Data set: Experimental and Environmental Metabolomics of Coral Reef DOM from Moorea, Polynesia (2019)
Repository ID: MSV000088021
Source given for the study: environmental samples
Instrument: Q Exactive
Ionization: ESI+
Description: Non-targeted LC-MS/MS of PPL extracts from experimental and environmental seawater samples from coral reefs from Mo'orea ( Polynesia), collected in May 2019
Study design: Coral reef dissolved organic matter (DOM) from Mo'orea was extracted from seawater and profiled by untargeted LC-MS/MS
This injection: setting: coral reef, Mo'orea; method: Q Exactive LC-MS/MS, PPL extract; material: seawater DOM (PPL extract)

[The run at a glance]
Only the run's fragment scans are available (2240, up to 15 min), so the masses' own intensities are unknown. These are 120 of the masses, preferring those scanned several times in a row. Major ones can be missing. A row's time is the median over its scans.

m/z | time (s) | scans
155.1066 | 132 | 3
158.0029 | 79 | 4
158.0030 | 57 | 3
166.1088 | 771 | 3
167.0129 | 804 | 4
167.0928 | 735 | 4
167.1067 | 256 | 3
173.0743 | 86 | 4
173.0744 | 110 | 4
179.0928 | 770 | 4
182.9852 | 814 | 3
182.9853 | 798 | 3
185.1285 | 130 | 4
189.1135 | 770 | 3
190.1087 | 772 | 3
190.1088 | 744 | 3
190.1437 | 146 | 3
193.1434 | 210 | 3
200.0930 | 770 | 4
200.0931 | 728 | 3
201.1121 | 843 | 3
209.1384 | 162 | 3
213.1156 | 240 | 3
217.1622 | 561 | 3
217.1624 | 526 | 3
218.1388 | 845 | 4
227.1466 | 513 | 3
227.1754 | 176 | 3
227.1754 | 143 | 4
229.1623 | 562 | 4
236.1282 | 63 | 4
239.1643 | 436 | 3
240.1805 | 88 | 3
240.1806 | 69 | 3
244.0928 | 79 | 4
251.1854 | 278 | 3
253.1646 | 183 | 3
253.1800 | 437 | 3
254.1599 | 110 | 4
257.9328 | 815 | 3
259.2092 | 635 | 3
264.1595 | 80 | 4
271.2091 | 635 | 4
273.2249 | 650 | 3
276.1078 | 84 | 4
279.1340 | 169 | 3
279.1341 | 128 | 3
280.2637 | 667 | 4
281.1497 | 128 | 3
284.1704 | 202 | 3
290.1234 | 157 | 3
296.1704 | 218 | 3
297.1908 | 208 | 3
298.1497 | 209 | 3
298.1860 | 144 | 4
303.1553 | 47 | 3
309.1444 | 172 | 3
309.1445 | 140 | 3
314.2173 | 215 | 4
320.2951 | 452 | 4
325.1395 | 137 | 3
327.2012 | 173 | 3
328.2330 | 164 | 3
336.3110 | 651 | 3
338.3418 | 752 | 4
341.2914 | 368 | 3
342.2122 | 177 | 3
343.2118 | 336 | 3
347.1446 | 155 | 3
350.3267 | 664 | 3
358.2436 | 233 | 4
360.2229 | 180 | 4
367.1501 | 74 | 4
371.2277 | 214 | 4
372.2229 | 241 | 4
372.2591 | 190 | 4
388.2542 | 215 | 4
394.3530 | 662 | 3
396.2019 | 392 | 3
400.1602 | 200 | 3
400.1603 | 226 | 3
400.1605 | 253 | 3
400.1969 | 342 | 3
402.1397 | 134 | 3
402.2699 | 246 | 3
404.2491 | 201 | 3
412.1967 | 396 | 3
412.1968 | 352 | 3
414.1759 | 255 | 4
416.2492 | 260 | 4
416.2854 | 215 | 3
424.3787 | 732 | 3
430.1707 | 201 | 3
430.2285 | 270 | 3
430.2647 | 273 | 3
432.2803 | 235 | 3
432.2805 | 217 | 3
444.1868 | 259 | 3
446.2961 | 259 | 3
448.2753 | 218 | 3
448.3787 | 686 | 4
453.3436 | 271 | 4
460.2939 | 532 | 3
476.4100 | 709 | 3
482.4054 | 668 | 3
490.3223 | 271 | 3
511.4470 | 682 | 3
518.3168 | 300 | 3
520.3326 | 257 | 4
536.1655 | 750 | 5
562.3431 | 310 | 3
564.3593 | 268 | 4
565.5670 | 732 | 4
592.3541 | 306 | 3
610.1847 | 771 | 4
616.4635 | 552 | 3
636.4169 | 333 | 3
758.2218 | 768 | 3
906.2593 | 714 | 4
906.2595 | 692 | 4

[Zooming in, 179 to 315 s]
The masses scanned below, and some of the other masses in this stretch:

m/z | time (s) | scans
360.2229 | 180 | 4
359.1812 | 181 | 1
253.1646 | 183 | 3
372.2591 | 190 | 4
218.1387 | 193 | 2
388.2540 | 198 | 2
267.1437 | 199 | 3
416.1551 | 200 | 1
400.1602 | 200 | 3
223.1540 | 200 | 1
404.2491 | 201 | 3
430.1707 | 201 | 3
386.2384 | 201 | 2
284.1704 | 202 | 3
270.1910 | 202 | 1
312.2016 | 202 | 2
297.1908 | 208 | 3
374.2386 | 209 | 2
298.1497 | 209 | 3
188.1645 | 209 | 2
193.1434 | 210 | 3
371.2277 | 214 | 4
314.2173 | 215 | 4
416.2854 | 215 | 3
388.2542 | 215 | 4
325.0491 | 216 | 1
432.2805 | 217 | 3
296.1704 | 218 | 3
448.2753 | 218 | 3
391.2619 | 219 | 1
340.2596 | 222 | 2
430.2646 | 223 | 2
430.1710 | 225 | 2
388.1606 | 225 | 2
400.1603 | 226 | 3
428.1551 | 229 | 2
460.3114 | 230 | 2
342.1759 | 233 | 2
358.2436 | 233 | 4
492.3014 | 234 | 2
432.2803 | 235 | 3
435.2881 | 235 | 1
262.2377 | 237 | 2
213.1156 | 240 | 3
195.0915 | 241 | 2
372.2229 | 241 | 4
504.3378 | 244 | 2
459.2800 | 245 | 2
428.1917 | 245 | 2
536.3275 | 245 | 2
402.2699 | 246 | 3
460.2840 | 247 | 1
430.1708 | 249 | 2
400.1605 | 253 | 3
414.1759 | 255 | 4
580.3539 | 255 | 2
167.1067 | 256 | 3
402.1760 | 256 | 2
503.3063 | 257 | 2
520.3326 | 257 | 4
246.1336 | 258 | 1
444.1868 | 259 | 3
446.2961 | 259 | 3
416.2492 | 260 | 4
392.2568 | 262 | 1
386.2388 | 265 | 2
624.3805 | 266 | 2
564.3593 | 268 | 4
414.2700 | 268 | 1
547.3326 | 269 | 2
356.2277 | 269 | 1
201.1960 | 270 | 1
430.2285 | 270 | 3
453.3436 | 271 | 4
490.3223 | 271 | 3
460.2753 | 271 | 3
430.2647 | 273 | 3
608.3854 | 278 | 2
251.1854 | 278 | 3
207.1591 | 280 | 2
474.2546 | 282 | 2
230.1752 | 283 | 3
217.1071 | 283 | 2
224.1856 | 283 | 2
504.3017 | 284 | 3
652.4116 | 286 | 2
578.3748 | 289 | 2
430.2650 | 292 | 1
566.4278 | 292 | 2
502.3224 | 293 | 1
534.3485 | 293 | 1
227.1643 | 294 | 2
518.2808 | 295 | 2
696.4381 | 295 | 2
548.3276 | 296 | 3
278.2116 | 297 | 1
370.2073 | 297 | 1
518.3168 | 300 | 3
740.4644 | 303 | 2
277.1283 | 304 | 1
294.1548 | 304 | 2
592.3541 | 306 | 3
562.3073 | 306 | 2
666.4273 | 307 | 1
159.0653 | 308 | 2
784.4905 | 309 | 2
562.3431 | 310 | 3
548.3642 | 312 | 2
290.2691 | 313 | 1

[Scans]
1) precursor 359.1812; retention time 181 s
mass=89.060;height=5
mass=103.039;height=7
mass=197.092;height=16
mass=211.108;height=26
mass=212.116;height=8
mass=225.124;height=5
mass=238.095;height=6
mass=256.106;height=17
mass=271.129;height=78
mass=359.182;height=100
Tentative composition C16H27N2O7+. A better scan would help confirm this. (p = 0.73).
Peak assignments:
359.182 precursor
271.129 C12H19N2O5+ (C4H8O2 lost)
256.106 C11H16N2O5+•
225.124 C11H17N2O3+ (C5H10O4 lost)
212.116 C10H16N2O3+•
211.108 C10H15N2O3+ (C6H12O4 lost)
197.092 C9H13N2O3+ (C7H14O4 lost)
103.039 C4H7O3+
89.060 C4H9O2+

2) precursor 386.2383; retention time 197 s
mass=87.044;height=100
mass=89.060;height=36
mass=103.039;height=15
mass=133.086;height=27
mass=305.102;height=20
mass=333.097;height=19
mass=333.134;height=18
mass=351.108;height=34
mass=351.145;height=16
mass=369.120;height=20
Likely formula C16H32O9 ([M+NH4]+, ion C16H36NO9+). (p = 0.98).
Peak assignments:
133.086 C6H13O3+
103.039 C4H7O3+
89.060 C4H9O2+
87.044 C4H7O2+

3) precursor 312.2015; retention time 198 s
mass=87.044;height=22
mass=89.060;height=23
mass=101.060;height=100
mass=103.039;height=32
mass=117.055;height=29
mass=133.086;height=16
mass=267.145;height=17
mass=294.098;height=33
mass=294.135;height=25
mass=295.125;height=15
Likely formula C13H26O7 ([M+NH4]+, ion C13H30NO7+). (p = 0.96).
Chance of each structure for C13H26O7 [M+NH4]+:
CCOC(=O)CCOCCOCCOCCOCCO: 0.33
something else: 0.67
Peak assignments:
267.145 C11H23O7+ (C2H7N lost)
133.086 C6H13O3+ (C7H17NO4 lost)
117.055 C5H9O3+
103.039 C4H7O3+
101.060 C5H9O2+
89.060 C4H9O2+
87.044 C4H7O2+

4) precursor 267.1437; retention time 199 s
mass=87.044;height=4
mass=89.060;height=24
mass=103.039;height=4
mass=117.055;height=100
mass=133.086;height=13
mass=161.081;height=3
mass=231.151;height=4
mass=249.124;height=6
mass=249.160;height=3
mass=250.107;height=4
Likely formula C11H22O7 ([M+H]+, ion C11H23O7+). (p = 0.99). Likely class: Carboxylic acids and derivatives.
Peak assignments:
133.086 C6H13O3+ (C5H10O4 lost)
117.055 C5H9O3+ (C6H14O4 lost)
89.060 C4H9O2+ (C7H14O5 lost)

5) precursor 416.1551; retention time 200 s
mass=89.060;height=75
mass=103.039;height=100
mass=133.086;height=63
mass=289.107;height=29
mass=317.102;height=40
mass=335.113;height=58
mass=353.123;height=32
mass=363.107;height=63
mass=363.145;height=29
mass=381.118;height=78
Likely formula C18H22O10 ([M+NH4]+, ion C18H26NO10+). (p = 0.96).
Peak assignments:
381.118 C18H21O9+ (H2O + NH3 lost)
363.107 C18H19O8+ (2 H2O + NH3 lost)
353.123 C17H21O8+ (CH5NO2 lost)
335.113 C17H19O7+
317.102 C17H17O6+
289.107 C16H17O5+
133.086 C6H13O3+
103.039 C4H7O3+
89.060 C4H9O2+

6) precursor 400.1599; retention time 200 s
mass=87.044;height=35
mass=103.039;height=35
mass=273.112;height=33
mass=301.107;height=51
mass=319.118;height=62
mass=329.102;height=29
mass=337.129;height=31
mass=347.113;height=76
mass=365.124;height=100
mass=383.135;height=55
Likely formula C18H22O9 ([M+NH4]+, ion C18H26NO9+). (p = 0.96).
Peak assignments:
365.124 C18H21O8+ (H2O + NH3 lost)
347.113 C18H19O7+ (2 H2O + NH3 lost)
337.129 C17H21O7+ (CH5NO2 lost)
329.102 C18H17O6+
319.118 C17H19O6+
301.107 C17H17O5+
273.112 C16H17O4+
103.039 C4H7O3+
87.044 C4H7O2+

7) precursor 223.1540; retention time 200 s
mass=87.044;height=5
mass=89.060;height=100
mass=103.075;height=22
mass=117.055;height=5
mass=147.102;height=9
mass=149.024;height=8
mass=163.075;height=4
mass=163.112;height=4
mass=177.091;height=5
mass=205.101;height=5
Likely formula C10H22O5 ([M+H]+, ion C10H23O5+). (p = 0.97). Likely class: Organooxygen compounds.
Chance of each structure for C10H22O5 [M+H]+:
CC(O)COC(C)COCCOCCO (in silico): 0.16
2-[2-[2-(2-hydroxyethoxy)ethoxy]propoxy]propan-1-ol, CC(CO)OCC(C)OCCOCCO: 0.08
CC(CO)OC(C)COCCOCCO (in silico): 0.03
something else: 0.73
Peak assignments:
147.102 C7H15O3+ (C3H8O2 lost)
117.055 C5H9O3+
103.075 C5H11O2+ (C5H12O3 lost)
89.060 C4H9O2+ (C6H14O3 lost)
87.044 C4H7O2+

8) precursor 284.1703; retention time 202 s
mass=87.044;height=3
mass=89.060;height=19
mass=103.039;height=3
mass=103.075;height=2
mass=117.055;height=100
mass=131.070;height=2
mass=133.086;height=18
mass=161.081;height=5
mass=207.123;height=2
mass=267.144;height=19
Comes out with scan 4, and together they fit one molecule, C11H22O7, as [M+H]+ there and [M+NH4]+ here. Tentatively COC(=O)COCCOCCOCCOCCO (C11H22O7, [M+NH4]+). (p = 0.69). Likely class: Carboxylic acids and derivatives.
Chance of each structure for C11H22O7 [M+NH4]+:
COC(=O)COCCOCCOCCOCCO: 0.69
something else: 0.31
Peak assignments:
267.144 C11H23O7+ (NH3 lost)
133.086 C6H13O3+ (C5H13NO4 lost)
117.055 C5H9O3+
89.060 C4H9O2+ (C7H17NO5 lost)

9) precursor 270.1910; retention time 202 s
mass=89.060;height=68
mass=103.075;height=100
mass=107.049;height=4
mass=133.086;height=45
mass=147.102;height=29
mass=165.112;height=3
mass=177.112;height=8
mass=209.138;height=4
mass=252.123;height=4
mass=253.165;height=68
C11H24O6, seen as [M+NH4]+; assigned to 2,5,8,11,14-Pentaoxahexadecan-16-ol, COCCOCCOCCOCCOCCO. (p = 0.95).
Chance of each structure for C11H24O6 [M+NH4]+:
2,5,8,11,14-Pentaoxahexadecan-16-ol, COCCOCCOCCOCCOCCO: 0.95
something else: 0.05
Peak assignments:
253.165 C11H25O6+ (NH3 lost)
177.112 C8H17O4+
147.102 C7H15O3+
133.086 C6H13O3+
107.049 C7H7O+
103.075 C5H11O2+
89.060 C4H9O2+

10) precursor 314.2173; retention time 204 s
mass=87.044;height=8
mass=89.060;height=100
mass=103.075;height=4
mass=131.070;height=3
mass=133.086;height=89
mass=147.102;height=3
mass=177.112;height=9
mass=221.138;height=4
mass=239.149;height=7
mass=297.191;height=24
Likely formula C13H28O7 ([M+NH4]+, ion C13H32NO7+). (p = 0.99).
Peak assignments:
297.191 C13H29O7+ (NH3 lost)
239.149 C10H23O6+ (C3H9NO lost)
221.138 C10H21O5+
133.086 C6H13O3+
89.060 C4H9O2+
87.044 C4H7O2+

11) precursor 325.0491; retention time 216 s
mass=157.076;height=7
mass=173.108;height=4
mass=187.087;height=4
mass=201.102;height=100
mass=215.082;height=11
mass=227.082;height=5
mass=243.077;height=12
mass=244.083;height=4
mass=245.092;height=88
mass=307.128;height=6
Mass differences fit SO3 to 245.092. Ranked ion formulas (unconfirmed): C13H13N2O6S+ 0.74. Top candidate: [M+H]+ of C13H12N2O6S. If C13H13N2O6S+: assigned product ions: 245.092 C13H13N2O3+, 243.077 C13H11N2O3+, 227.082 C13H11N2O2+, 215.082 C12H11N2O2+, 201.102 C12H13N2O+, 187.087 C11H11N2O+, 173.108 C11H13N2+, 157.076 C10H9N2+.

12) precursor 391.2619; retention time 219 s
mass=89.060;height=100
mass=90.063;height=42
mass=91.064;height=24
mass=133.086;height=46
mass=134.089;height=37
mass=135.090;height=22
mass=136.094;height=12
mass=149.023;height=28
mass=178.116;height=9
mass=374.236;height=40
Mass differences fit NH3 to 374.236. Low-mass fragments fit 133.086 C6H13O3+, 89.060 C4H9O2+.

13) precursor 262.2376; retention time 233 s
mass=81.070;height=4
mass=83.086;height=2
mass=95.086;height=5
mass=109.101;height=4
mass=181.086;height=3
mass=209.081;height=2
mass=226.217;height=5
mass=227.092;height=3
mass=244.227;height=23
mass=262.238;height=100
Tentative composition C14H32NO3+. (p = 0.79).
Peak assignments:
262.238 precursor
244.227 C14H30NO2+ (H2O lost)
226.217 C14H28NO+ (2 H2O lost)
109.101 C8H13+
95.086 C7H11+
83.086 C6H11+
81.070 C6H9+

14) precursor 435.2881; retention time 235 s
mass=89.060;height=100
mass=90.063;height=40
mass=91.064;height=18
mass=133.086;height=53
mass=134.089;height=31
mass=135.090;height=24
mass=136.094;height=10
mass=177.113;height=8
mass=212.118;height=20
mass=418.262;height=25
Mass differences fit NH3 to 418.262. Low-mass fragments fit 133.086 C6H13O3+, 89.060 C4H9O2+.

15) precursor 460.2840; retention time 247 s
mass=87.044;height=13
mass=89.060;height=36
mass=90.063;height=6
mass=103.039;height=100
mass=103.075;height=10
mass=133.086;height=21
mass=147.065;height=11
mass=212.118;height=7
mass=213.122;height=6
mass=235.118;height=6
Tentative composition C21H39N4O7+. What was isolated is the M+1 isotope of that ion. (p = 0.54)

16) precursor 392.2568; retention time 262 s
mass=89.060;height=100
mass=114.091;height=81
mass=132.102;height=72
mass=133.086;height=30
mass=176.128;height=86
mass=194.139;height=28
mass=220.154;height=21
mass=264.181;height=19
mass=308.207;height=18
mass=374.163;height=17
Low-mass fragments fit 133.086 C6H13O3+, 132.102 C6H14NO2+, 114.091 C6H12NO+, 89.060 C4H9O2+.

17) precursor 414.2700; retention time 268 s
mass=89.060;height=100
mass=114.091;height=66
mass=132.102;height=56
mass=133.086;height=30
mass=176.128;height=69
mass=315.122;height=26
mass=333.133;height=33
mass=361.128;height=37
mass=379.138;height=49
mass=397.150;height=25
Tentatively OCCOCCOCCOCCNCCOCCOCCOCCOCCO or a related isomer (C18H39NO9, [M+H]+). (p = 0.50).
Peak assignments:
176.128 C8H18NO3+
133.086 C6H13O3+
132.102 C6H14NO2+
114.091 C6H12NO+
89.060 C4H9O2+

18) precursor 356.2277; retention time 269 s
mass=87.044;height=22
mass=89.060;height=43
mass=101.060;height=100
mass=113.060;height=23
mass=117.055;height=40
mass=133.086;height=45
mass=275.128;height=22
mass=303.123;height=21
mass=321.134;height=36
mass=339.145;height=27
Likely formula C15H30O8 ([M+NH4]+, ion C15H34NO8+). A better scan would help confirm this. (p = 0.86).
Chance of each structure for C15H30O8 [M+NH4]+:
COCCOCCOCCOCCOCCOCCC(=O)OC: 0.36
COCCOCCOCCOCCOCCOCCOCC=O: 0.04
something else: 0.60
Peak assignments:
133.086 C6H13O3+
117.055 C5H9O3+
113.060 C6H9O2+
101.060 C5H9O2+
89.060 C4H9O2+
87.044 C4H7O2+

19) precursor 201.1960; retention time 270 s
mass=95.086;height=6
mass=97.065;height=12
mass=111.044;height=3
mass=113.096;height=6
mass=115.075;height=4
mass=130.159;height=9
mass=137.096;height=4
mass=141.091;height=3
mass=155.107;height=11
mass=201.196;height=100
Tentative composition C11H25N2O+. This spectrum alone may not be enough to confirm it.

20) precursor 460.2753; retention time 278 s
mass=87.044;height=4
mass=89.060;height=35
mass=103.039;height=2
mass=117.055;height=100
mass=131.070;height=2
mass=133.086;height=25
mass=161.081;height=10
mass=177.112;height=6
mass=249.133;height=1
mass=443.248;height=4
Likely COC(=O)COCCOCCOCCOCCOCCOCCOCCOCCO (C19H38O11, [M+NH4]+). (p = 0.74).
Chance of each structure for C19H38O11 [M+NH4]+:
COC(=O)COCCOCCOCCOCCOCCOCCOCCOCCO: 0.74
O=C(O)CCOCCOCCOCCOCCOCCOCCOCCOCCO: 0.05
something else: 0.21
Peak assignments:
177.112 C8H17O4+
161.081 C7H13O4+
133.086 C6H13O3+
117.055 C5H9O3+
89.060 C4H9O2+

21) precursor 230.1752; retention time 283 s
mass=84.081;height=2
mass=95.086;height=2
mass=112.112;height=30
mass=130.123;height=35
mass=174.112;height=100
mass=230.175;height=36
Likely Icaridin, CCC(C)OC(=O)N1CCCCC1CCO (C12H23NO3, [M+H]+). (p = 0.81).
Chance of each structure for C12H23NO3 [M+H]+:
Icaridin, CCC(C)OC(=O)N1CCCCC1CCO: 0.81
something else: 0.19
Peak assignments:
230.175 precursor
174.112 C8H16NO3+ (C4H8 lost)
130.123 C7H16NO+ (C5H8O2 lost)
112.112 C7H14N+ (C5H10O3 lost)

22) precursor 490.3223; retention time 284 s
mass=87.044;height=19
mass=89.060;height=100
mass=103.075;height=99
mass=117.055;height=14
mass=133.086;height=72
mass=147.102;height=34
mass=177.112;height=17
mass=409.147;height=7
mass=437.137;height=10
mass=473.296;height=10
Likely COCCOCCOCCOCCOCCOCCOCCOCCOCCOCCO (C21H44O11, [M+NH4]+). (p = 0.72).
Chance of each structure for C21H44O11 [M+NH4]+:
COCCOCCOCCOCCOCCOCCOCCOCCOCCOCCO: 0.72
something else: 0.28
Peak assignments:
473.296 C21H45O11+ (NH3 lost)
177.112 C8H17O4+
147.102 C7H15O3+
133.086 C6H13O3+
117.055 C5H9O3+
103.075 C5H11O2+
89.060 C4H9O2+
87.044 C4H7O2+

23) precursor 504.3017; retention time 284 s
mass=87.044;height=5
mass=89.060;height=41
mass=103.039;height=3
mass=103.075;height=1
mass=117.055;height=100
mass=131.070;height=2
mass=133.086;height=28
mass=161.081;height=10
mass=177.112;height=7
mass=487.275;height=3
Likely COC(=O)COCCOCCOCCOCCOCCOCCOCCOCCOCCO (C21H42O12, [M+NH4]+). (p = 0.79).
Chance of each structure for C21H42O12 [M+NH4]+:
COC(=O)COCCOCCOCCOCCOCCOCCOCCOCCOCCO: 0.79
something else: 0.21
Peak assignments:
177.112 C8H17O4+
161.081 C7H13O4+
133.086 C6H13O3+
117.055 C5H9O3+
89.060 C4H9O2+
87.044 C4H7O2+

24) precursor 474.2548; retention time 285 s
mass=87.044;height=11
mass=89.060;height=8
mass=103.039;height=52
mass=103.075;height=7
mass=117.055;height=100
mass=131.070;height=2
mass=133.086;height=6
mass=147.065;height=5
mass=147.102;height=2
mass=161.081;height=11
Likely COC(=O)COCCOCCOCCOCCOCCOCCOCCOCC(=O)O (C19H36O12, [M+NH4]+). (p = 0.72).
Chance of each structure for C19H36O12 [M+NH4]+:
COC(=O)COCCOCCOCCOCCOCCOCCOCCOCC(=O)O: 0.72
something else: 0.28
Peak assignments:
161.081 C7H13O4+
147.065 C6H11O4+
133.086 C6H13O3+
117.055 C5H9O3+
103.075 C5H11O2+
103.039 C4H7O3+
89.060 C4H9O2+
87.044 C4H7O2+

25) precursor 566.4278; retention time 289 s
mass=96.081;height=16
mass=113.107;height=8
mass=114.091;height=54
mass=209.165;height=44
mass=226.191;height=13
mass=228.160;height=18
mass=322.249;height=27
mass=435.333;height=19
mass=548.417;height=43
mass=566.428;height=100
Tentatively O=C1CCCCCNC(=O)CCCCCNC(=O)CCCCCNC(=O)CCCCCNC(=O)CCCCCN1 (C30H55N5O5, [M+H]+). (p = 0.58).
Chance of each structure for C30H55N5O5 [M+H]+:
O=C1CCCCCNC(=O)CCCCCNC(=O)CCCCCNC(=O)CCCCCNC(=O)CCCCCN1: 0.58
something else: 0.42
Peak assignments:
566.428 precursor
548.417 C30H54N5O4+ (H2O lost)
435.333 C24H43N4O3+ (C6H13NO2 lost)
322.249 C18H32N3O2+
228.160 C12H22NO3+
226.191 C12H24N3O+
209.165 C12H21N2O+
114.091 C6H12NO+
113.107 C6H13N2+
96.081 C6H10N+

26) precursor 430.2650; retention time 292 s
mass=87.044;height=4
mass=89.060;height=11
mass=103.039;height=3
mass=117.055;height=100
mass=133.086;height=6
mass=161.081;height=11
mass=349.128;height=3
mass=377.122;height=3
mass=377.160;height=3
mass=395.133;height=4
Tentatively COCCOCCOCCOCCOCCOCCOCCOCC(=O)OC or a related isomer (C18H36O10, [M+NH4]+). (p = 0.52). Likely class: Carboxylic acids and derivatives.
Chance of each structure for C18H36O10 [M+NH4]+:
COCCOCCOCCOCCOCCOCCOCCOCC(=O)OC: 0.38
COCCOCCOCCOCCOCCOCCOCCOCCC(=O)O: 0.12
COC(=O)CCOCCOCCOCCOCCOCCOCCOCCO: 0.07
something else: 0.43
Peak assignments:
161.081 C7H13O4+
133.086 C6H13O3+
117.055 C5H9O3+
89.060 C4H9O2+

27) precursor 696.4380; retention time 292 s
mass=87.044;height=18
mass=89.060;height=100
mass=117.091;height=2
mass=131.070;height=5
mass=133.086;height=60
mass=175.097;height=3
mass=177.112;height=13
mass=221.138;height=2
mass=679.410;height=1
Likely HO-PEG15-OH, OCCOCCOCCOCCOCCOCCOCCOCCOCCOCCOCCOCCOCCOCCOCCO (C30H62O16, [M+NH4]+). (p = 0.89).
Chance of each structure for C30H62O16 [M+NH4]+:
HO-PEG15-OH, OCCOCCOCCOCCOCCOCCOCCOCCOCCOCCOCCOCCOCCOCCOCCO: 0.89
something else: 0.11
Peak assignments:
177.112 C8H17O4+
133.086 C6H13O3+
131.070 C6H11O3+
89.060 C4H9O2+
87.044 C4H7O2+

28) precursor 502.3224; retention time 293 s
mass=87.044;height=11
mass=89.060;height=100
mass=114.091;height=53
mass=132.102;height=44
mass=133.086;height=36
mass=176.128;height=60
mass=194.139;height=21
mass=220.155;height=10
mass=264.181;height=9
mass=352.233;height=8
Tentative composition C22H48NO11+. (p = 0.67).
Peak assignments:
352.233 C16H34NO7+ (C6H14O4 lost)
264.181 C12H26NO5+
220.155 C10H22NO4+
194.139 C8H20NO4+
176.128 C8H18NO3+
133.086 C6H13O3+
132.102 C6H14NO2+
114.091 C6H12NO+
89.060 C4H9O2+
87.044 C4H7O2+

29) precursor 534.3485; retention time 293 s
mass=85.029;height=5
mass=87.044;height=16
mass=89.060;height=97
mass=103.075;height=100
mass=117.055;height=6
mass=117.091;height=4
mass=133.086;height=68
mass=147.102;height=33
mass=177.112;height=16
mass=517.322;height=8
Likely COCCOCCOCCOCCOCCOCCOCCOCCOCCOCCOCCO (C23H48O12, [M+NH4]+). (p = 0.76).
Chance of each structure for C23H48O12 [M+NH4]+:
COCCOCCOCCOCCOCCOCCOCCOCCOCCOCCOCCO: 0.76
something else: 0.24
Peak assignments:
517.322 C23H49O12+ (NH3 lost)
177.112 C8H17O4+
147.102 C7H15O3+
133.086 C6H13O3+
117.091 C6H13O2+
117.055 C5H9O3+
103.075 C5H11O2+
89.060 C4H9O2+
87.044 C4H7O2+
85.029 C4H5O2+

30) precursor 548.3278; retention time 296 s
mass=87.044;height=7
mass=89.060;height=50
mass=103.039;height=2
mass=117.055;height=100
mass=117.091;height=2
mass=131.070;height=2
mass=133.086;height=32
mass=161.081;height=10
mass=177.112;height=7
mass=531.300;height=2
Likely COC(=O)COCCOCCOCCOCCOCCOCCOCCOCCOCCOCCO (C23H46O13, [M+NH4]+). (p = 0.73). Likely class: Carboxylic acids and derivatives.
Chance of each structure for C23H46O13 [M+NH4]+:
COC(=O)COCCOCCOCCOCCOCCOCCOCCOCCOCCOCCO: 0.73
O=C(O)CCOCCOCCOCCOCCOCCOCCOCCOCCOCCOCCO: 0.04
something else: 0.23
Peak assignments:
177.112 C8H17O4+
161.081 C7H13O4+
133.086 C6H13O3+
117.055 C5H9O3+
89.060 C4H9O2+
87.044 C4H7O2+

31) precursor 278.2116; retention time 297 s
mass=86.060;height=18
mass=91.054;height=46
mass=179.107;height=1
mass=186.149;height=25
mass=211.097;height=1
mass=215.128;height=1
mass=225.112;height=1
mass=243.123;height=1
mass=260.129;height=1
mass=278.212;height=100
Likely formula C17H28NO2 ([M]+, ion C17H28NO2+). (p = 0.88).
Chance of each structure:
C[N+](C)(CCCCCCCC(=O)O)Cc1ccccc1 as [M]+ (in silico): 0.18
10-(benzylamino)decanoic acid, O=C(O)CCCCCCCCCNCc1ccccc1 as [M+H]+: 0.04
something else: 0.78
Peak assignments:
278.212 precursor
186.149 C10H20NO2+ (C7H8 lost)
91.054 C7H7+ (C10H21NO2 lost)
86.060 C4H8NO+ (C13H20O lost)

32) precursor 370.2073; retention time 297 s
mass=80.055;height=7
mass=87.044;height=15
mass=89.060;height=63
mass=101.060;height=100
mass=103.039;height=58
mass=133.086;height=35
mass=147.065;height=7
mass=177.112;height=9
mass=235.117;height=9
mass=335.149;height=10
Likely formula C15H28O9 ([M+NH4]+, ion C15H32NO9+). (p = 0.87).
Peak assignments:
235.117 C10H19O6+ (C5H13NO3 lost)
177.112 C8H17O4+ (C7H15NO5 lost)
147.065 C6H11O4+
133.086 C6H13O3+
103.039 C4H7O3+
101.060 C5H9O2+
89.060 C4H9O2+
87.044 C4H7O2+

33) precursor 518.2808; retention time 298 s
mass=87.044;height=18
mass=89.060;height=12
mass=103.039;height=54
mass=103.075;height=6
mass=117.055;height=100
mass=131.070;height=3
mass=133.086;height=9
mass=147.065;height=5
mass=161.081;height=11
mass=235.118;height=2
Tentatively COC(=O)COCCOCCOCCOCCOCCOCCOCCOCCOCC(=O)O (C21H40O13, [M+NH4]+). (p = 0.67).
Chance of each structure for C21H40O13 [M+NH4]+:
COC(=O)COCCOCCOCCOCCOCCOCCOCCOCCOCC(=O)O: 0.67
something else: 0.33
Peak assignments:
161.081 C7H13O4+
147.065 C6H11O4+
133.086 C6H13O3+
117.055 C5H9O3+
103.075 C5H11O2+
103.039 C4H7O3+
89.060 C4H9O2+
87.044 C4H7O2+

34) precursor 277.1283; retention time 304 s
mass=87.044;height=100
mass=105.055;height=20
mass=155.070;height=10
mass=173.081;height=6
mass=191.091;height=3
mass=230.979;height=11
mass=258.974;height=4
Tentatively 3R-[3R-(3R-Hydroxybutyryloxy)-butyryloxy)buteric acid, CC(O)CC(=O)OC(C)CC(=O)OC(C)CC(=O)O (C12H20O7, [M+H]+). (p = 0.54).
Chance of each structure for C12H20O7 [M+H]+:
3R-[3R-(3R-Hydroxybutyryloxy)-butyryloxy)buteric acid, CC(O)CC(=O)OC(C)CC(=O)OC(C)CC(=O)O: 0.54
something else: 0.46
Peak assignments:
173.081 C8H13O4+ (C4H8O3 lost)
155.070 C8H11O3+ (C4H10O4 lost)
105.055 C4H9O3+ (C8H12O4 lost)
87.044 C4H7O2+ (C8H14O5 lost)

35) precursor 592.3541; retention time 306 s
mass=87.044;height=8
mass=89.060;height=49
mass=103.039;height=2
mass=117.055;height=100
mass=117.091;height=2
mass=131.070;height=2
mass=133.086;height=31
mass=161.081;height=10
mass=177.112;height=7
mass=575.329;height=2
Likely COC(=O)COCCOCCOCCOCCOCCOCCOCCOCCOCCOCCOCCO (C25H50O14, [M+NH4]+). (p = 0.74).
Chance of each structure for C25H50O14 [M+NH4]+:
COC(=O)COCCOCCOCCOCCOCCOCCOCCOCCOCCOCCOCCO: 0.74
something else: 0.26
Peak assignments:
177.112 C8H17O4+
161.081 C7H13O4+
133.086 C6H13O3+
117.055 C5H9O3+
89.060 C4H9O2+
87.044 C4H7O2+

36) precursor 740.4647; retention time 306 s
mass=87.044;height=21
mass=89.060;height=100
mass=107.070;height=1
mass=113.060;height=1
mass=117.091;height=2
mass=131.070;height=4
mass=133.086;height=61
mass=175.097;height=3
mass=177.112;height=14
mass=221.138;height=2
Likely HO-PEG16-OH, OCCOCCOCCOCCOCCOCCOCCOCCOCCOCCOCCOCCOCCOCCOCCOCCO (C32H66O17, [M+NH4]+). (p = 0.84).
Chance of each structure for C32H66O17 [M+NH4]+:
HO-PEG16-OH, OCCOCCOCCOCCOCCOCCOCCOCCOCCOCCOCCOCCOCCOCCOCCOCCO: 0.84
something else: 0.16
Peak assignments:
177.112 C8H17O4+
133.086 C6H13O3+
131.070 C6H11O3+
89.060 C4H9O2+
87.044 C4H7O2+

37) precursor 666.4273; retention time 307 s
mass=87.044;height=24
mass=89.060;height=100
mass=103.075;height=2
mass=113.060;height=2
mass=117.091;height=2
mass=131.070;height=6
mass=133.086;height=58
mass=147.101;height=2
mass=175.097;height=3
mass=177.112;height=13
Likely formula C29H60O15 ([M+NH4]+, ion C29H64NO15+). (p = 0.83). Likely class: Organooxygen compounds.
Chance of each structure for C29H60O15 [M+NH4]+:
COCCOCCOCCOCCOCCOCCOCCOCCOCCOCCOCCOCCOCCOCCO: 0.16
OCCOCCOCCOCCOCCOCCOCCCOCCOCCOCCOCCOCCOCCOCCO (in silico): 0.06
something else: 0.78
Peak assignments:
177.112 C8H17O4+
133.086 C6H13O3+
131.070 C6H11O3+
89.060 C4H9O2+
87.044 C4H7O2+

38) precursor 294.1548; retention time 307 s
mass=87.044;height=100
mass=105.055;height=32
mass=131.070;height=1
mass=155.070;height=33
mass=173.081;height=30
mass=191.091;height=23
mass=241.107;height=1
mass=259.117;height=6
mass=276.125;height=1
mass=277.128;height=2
Appears at about the same time as scan 34, and the two masses fit one molecule, C12H20O7, as [M+H]+ there and [M+NH4]+ here. Tentatively 3R-[3R-(3R-Hydroxybutyryloxy)-butyryloxy)buteric acid, CC(O)CC(=O)OC(C)CC(=O)OC(C)CC(=O)O (C12H20O7, [M+NH4]+). (p = 0.70).
Chance of each structure for C12H20O7 [M+NH4]+:
3R-[3R-(3R-Hydroxybutyryloxy)-butyryloxy)buteric acid, CC(O)CC(=O)OC(C)CC(=O)OC(C)CC(=O)O: 0.70
something else: 0.30
Peak assignments:
259.117 C12H19O6+ (H2O + NH3 lost)
191.091 C8H15O5+ (C4H9NO2 lost)
173.081 C8H13O4+ (C4H11NO3 lost)
155.070 C8H11O3+
105.055 C4H9O3+ (C8H15NO4 lost)
87.044 C4H7O2+

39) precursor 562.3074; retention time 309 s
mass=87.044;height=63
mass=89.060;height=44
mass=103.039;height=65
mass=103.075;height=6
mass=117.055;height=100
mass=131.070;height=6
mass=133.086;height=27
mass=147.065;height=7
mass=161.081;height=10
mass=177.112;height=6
Tentatively COC(=O)COCCOCCOCCOCCOCCOCCOCCOCCOCCOCC(=O)O (C23H44O14, [M+NH4]+). (p = 0.61).
Chance of each structure for C23H44O14 [M+NH4]+:
COC(=O)COCCOCCOCCOCCOCCOCCOCCOCCOCCOCC(=O)O: 0.61
something else: 0.39
Peak assignments:
177.112 C8H17O4+
161.081 C7H13O4+
147.065 C6H11O4+
133.086 C6H13O3+
131.070 C6H11O3+
117.055 C5H9O3+
103.075 C5H11O2+
103.039 C4H7O3+
89.060 C4H9O2+
87.044 C4H7O2+

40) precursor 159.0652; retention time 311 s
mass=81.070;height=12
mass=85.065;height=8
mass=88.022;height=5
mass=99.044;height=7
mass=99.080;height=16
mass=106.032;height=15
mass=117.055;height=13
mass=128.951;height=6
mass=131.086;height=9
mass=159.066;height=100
Likely formula C7H10O4 ([M+H]+, ion C7H11O4+). (p = 0.88).
Peak assignments:
159.066 precursor
117.055 C5H9O3+ (C2H2O lost)
99.044 C5H7O2+ (C2H4O2 lost)
85.065 C5H9O+ (C2H2O3 lost)
81.070 C6H9+ (CH2O4 lost)

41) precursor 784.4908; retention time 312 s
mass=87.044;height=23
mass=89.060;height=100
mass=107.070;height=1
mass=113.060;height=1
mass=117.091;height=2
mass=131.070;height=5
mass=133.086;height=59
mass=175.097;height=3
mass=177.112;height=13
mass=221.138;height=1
Likely HO-PEG17-OH, OCCOCCOCCOCCOCCOCCOCCOCCOCCOCCOCCOCCOCCOCCOCCOCCOCCO (C34H70O18, [M+NH4]+). (p = 0.87).
Chance of each structure for C34H70O18 [M+NH4]+:
HO-PEG17-OH, OCCOCCOCCOCCOCCOCCOCCOCCOCCOCCOCCOCCOCCOCCOCCOCCOCCO: 0.87
something else: 0.13
Peak assignments:
177.112 C8H17O4+
133.086 C6H13O3+
131.070 C6H11O3+
89.060 C4H9O2+
87.044 C4H7O2+

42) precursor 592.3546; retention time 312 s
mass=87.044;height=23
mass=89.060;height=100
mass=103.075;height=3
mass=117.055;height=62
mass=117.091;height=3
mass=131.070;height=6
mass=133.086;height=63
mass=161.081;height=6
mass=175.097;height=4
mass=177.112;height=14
Likely COC(=O)COCCOCCOCCOCCOCCOCCOCCOCCOCCOCCOCCO (C25H50O14, [M+NH4]+). (p = 0.73).
Chance of each structure for C25H50O14 [M+NH4]+:
COC(=O)COCCOCCOCCOCCOCCOCCOCCOCCOCCOCCOCCO: 0.73
something else: 0.27
Peak assignments:
177.112 C8H17O4+
161.081 C7H13O4+
133.086 C6H13O3+
131.070 C6H11O3+
117.055 C5H9O3+
89.060 C4H9O2+
87.044 C4H7O2+

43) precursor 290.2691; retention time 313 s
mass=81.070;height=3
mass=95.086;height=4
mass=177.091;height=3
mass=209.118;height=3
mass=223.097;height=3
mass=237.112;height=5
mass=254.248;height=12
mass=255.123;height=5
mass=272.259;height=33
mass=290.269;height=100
Likely formula C16H35NO3 ([M+H]+, ion C16H36NO3+). (p = 0.77).
Peak assignments:
290.269 precursor
272.259 C16H34NO2+ (H2O lost)
254.248 C16H32NO+ (2 H2O lost)
95.086 C7H11+
81.070 C6H9+

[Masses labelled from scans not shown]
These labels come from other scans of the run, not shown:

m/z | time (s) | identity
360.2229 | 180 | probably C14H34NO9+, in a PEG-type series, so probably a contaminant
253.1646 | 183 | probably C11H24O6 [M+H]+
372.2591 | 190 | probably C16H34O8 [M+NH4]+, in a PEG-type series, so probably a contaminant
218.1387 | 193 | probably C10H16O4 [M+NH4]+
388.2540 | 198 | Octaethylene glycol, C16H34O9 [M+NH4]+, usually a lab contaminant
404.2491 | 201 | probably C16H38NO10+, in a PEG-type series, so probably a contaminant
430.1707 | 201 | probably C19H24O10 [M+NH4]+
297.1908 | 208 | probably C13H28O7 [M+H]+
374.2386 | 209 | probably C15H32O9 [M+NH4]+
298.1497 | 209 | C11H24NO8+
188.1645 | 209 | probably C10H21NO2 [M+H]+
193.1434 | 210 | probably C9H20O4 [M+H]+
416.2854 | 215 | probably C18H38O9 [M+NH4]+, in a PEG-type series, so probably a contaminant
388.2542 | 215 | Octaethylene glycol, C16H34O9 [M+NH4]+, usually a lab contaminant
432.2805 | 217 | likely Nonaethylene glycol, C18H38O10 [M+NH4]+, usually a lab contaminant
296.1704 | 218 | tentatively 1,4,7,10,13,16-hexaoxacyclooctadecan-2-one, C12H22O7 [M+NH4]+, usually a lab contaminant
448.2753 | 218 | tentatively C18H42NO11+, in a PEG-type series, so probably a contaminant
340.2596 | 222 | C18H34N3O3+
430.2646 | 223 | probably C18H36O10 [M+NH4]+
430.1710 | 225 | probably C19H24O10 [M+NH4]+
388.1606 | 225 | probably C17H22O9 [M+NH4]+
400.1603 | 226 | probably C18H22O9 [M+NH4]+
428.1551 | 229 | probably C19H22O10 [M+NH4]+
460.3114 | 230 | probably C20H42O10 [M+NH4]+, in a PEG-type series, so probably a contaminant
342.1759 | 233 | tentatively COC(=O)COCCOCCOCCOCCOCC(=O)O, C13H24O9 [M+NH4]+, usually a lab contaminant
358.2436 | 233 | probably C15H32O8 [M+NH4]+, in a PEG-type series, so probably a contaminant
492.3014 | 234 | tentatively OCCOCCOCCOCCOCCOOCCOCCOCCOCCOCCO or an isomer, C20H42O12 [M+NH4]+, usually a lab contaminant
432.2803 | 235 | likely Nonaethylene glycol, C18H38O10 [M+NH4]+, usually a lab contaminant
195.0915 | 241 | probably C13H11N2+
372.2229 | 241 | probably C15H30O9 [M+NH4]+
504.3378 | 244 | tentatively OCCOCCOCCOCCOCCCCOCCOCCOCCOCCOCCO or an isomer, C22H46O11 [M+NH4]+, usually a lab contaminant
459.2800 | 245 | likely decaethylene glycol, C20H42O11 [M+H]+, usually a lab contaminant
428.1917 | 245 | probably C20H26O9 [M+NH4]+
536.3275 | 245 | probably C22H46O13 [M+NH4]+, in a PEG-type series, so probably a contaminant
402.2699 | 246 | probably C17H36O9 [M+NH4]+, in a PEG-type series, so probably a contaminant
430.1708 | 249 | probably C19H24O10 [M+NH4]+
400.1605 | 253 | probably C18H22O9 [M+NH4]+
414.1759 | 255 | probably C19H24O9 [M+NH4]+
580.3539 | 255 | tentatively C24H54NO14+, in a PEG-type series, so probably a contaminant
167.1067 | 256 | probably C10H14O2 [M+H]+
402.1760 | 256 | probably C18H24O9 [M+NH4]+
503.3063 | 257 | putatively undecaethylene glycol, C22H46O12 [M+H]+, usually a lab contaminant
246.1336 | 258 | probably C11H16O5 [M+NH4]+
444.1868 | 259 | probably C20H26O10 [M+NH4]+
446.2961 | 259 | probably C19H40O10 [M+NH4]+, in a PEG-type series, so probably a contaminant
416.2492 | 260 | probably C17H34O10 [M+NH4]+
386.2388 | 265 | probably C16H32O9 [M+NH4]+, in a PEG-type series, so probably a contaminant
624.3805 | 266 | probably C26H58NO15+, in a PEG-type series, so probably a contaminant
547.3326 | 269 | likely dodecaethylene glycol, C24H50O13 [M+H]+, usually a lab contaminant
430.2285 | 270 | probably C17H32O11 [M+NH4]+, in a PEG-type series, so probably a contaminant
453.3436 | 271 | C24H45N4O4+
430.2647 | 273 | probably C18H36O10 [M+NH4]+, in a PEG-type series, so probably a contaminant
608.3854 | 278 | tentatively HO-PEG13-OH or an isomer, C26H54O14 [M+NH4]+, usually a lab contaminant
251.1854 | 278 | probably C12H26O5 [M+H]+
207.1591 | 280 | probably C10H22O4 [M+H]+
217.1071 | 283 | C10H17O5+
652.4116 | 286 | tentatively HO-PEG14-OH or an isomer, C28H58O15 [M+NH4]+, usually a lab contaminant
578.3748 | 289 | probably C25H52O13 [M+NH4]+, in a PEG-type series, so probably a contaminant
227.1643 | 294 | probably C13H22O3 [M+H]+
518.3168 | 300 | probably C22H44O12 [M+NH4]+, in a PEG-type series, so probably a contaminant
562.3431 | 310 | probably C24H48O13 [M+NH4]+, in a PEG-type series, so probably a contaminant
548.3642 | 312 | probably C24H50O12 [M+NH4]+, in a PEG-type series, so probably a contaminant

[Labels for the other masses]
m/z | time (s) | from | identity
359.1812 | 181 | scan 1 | tentatively C16H27N2O7+
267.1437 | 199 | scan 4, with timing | probably [M+H]+ of the molecule that gives 284.1704 (tentatively COC(=O)COCCOCCOCCOCCO), usually a lab contaminant
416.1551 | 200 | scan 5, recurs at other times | probably C18H22O10 [M+NH4]+ (perhaps background, or a peak's tail)
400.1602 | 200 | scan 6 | probably C18H22O9 [M+NH4]+
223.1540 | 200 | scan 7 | probably C10H22O5 [M+H]+
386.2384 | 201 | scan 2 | probably C16H32O9 [M+NH4]+
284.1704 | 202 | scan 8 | tentatively COC(=O)COCCOCCOCCOCCO, C11H22O7 [M+NH4]+, usually a lab contaminant
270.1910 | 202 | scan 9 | 2,5,8,11,14-Pentaoxahexadecan-16-ol, C11H24O6 [M+NH4]+, usually a lab contaminant
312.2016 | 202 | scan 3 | probably C13H26O7 [M+NH4]+
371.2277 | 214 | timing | probably [M+H]+ of the molecule that gives 388.2542 (Octaethylene glycol), usually a lab contaminant
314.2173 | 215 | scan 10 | probably C13H28O7 [M+NH4]+, in a PEG-type series, so probably a contaminant
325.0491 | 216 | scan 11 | not assigned
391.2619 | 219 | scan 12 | not assigned
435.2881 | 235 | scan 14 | not assigned
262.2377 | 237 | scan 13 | tentatively C14H32NO3+
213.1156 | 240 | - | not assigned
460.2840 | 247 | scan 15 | perhaps an isotope peak of C21H39N4O7+
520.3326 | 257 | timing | probably [M+NH4]+ of the molecule that gives 503.3063 (putatively undecaethylene glycol), usually a lab contaminant
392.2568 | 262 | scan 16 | not assigned
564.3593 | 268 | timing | probably [M+NH4]+ of the molecule that gives 547.3326 (likely dodecaethylene glycol), usually a lab contaminant
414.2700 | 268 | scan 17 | tentatively OCCOCCOCCOCCNCCOCCOCCOCCOCCO or an isomer, C18H39NO9 [M+H]+, usually a lab contaminant
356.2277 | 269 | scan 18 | probably C15H30O8 [M+NH4]+
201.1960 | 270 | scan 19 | tentatively C11H25N2O+
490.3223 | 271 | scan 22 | likely COCCOCCOCCOCCOCCOCCOCCOCCOCCOCCO, C21H44O11 [M+NH4]+, usually a lab contaminant
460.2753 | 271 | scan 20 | likely COC(=O)COCCOCCOCCOCCOCCOCCOCCOCCO, C19H38O11 [M+NH4]+, usually a lab contaminant
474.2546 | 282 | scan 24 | likely COC(=O)COCCOCCOCCOCCOCCOCCOCCOCC(=O)O, C19H36O12 [M+NH4]+, usually a lab contaminant
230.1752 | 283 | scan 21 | likely Icaridin, C12H23NO3 [M+H]+
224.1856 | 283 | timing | probably [M+NH4]+ of the molecule that gives 207.1591 (C10H22O4)
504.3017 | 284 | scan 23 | likely COC(=O)COCCOCCOCCOCCOCCOCCOCCOCCOCCO, C21H42O12 [M+NH4]+, usually a lab contaminant
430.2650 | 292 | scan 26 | tentatively COCCOCCOCCOCCOCCOCCOCCOCC(=O)OC or an isomer, C18H36O10 [M+NH4]+, usually a lab contaminant
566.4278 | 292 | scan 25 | tentatively O=C1CCCCCNC(=O)CCCCCNC(=O)CCCCCNC(=O)CCCCCNC(=O)CCCCCN1, C30H55N5O5 [M+H]+, usually a lab contaminant
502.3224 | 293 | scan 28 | tentatively C22H48NO11+
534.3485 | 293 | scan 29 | likely COCCOCCOCCOCCOCCOCCOCCOCCOCCOCCOCCO, C23H48O12 [M+NH4]+, usually a lab contaminant
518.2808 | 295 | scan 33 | tentatively COC(=O)COCCOCCOCCOCCOCCOCCOCCOCCOCC(=O)O, C21H40O13 [M+NH4]+, usually a lab contaminant
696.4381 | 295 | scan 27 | likely HO-PEG15-OH, C30H62O16 [M+NH4]+, usually a lab contaminant
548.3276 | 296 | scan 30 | likely COC(=O)COCCOCCOCCOCCOCCOCCOCCOCCOCCOCCO, C23H46O13 [M+NH4]+, usually a lab contaminant
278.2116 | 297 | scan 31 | probably C17H28NO2 [M]+
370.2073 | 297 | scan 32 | probably C15H28O9 [M+NH4]+
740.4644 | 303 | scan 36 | likely HO-PEG16-OH, C32H66O17 [M+NH4]+, usually a lab contaminant
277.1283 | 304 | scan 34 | tentatively 3R-[3R-(3R-Hydroxybutyryloxy)-butyryloxy)buteric acid, C12H20O7 [M+H]+
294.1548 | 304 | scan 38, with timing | probably [M+NH4]+ of the molecule that gives 277.1283 (C12H20O7)
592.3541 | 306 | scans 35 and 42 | likely COC(=O)COCCOCCOCCOCCOCCOCCOCCOCCOCCOCCOCCO, C25H50O14 [M+NH4]+, usually a lab contaminant
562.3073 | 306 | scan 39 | tentatively COC(=O)COCCOCCOCCOCCOCCOCCOCCOCCOCCOCC(=O)O, C23H44O14 [M+NH4]+, usually a lab contaminant
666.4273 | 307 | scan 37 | probably C29H60O15 [M+NH4]+, in a PEG-type series, so probably a contaminant
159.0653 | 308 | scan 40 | probably C7H10O4 [M+H]+
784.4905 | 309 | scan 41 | likely HO-PEG17-OH, C34H70O18 [M+NH4]+, usually a lab contaminant
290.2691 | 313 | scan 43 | probably C16H35NO3 [M+H]+

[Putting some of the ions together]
- At 202 s, 2 masses probably come from one molecule, tentatively COC(=O)COCCOCCOCCOCCO (C11H22O7), usually a lab contaminant: 284.1704 [M+NH4]+ and 267.1437 [M+H]+.
- At 215 s, 2 masses probably come from one molecule, Octaethylene glycol (C16H34O9), usually a lab contaminant: 388.2542 [M+NH4]+ and 371.2277 [M+H]+.
- At 257 s, 2 masses probably come from one molecule, putatively undecaethylene glycol (C22H46O12), usually a lab contaminant: 503.3063 [M+H]+ and 520.3326 [M+NH4]+.
- At 269 s, 2 masses probably come from one molecule, likely dodecaethylene glycol (C24H50O13), usually a lab contaminant: 547.3326 [M+H]+ and 564.3593 [M+NH4]+.
- At 280 s, 2 masses probably come from one molecule, C10H22O4: 207.1591 [M+H]+ and 224.1856 [M+NH4]+.
- At 304 s, 2 masses probably come from one molecule, tentatively 3R-[3R-(3R-Hydroxybutyryloxy)-butyryloxy)buteric acid (C12H20O7): 277.1283 [M+H]+ and 294.1548 [M+NH4]+.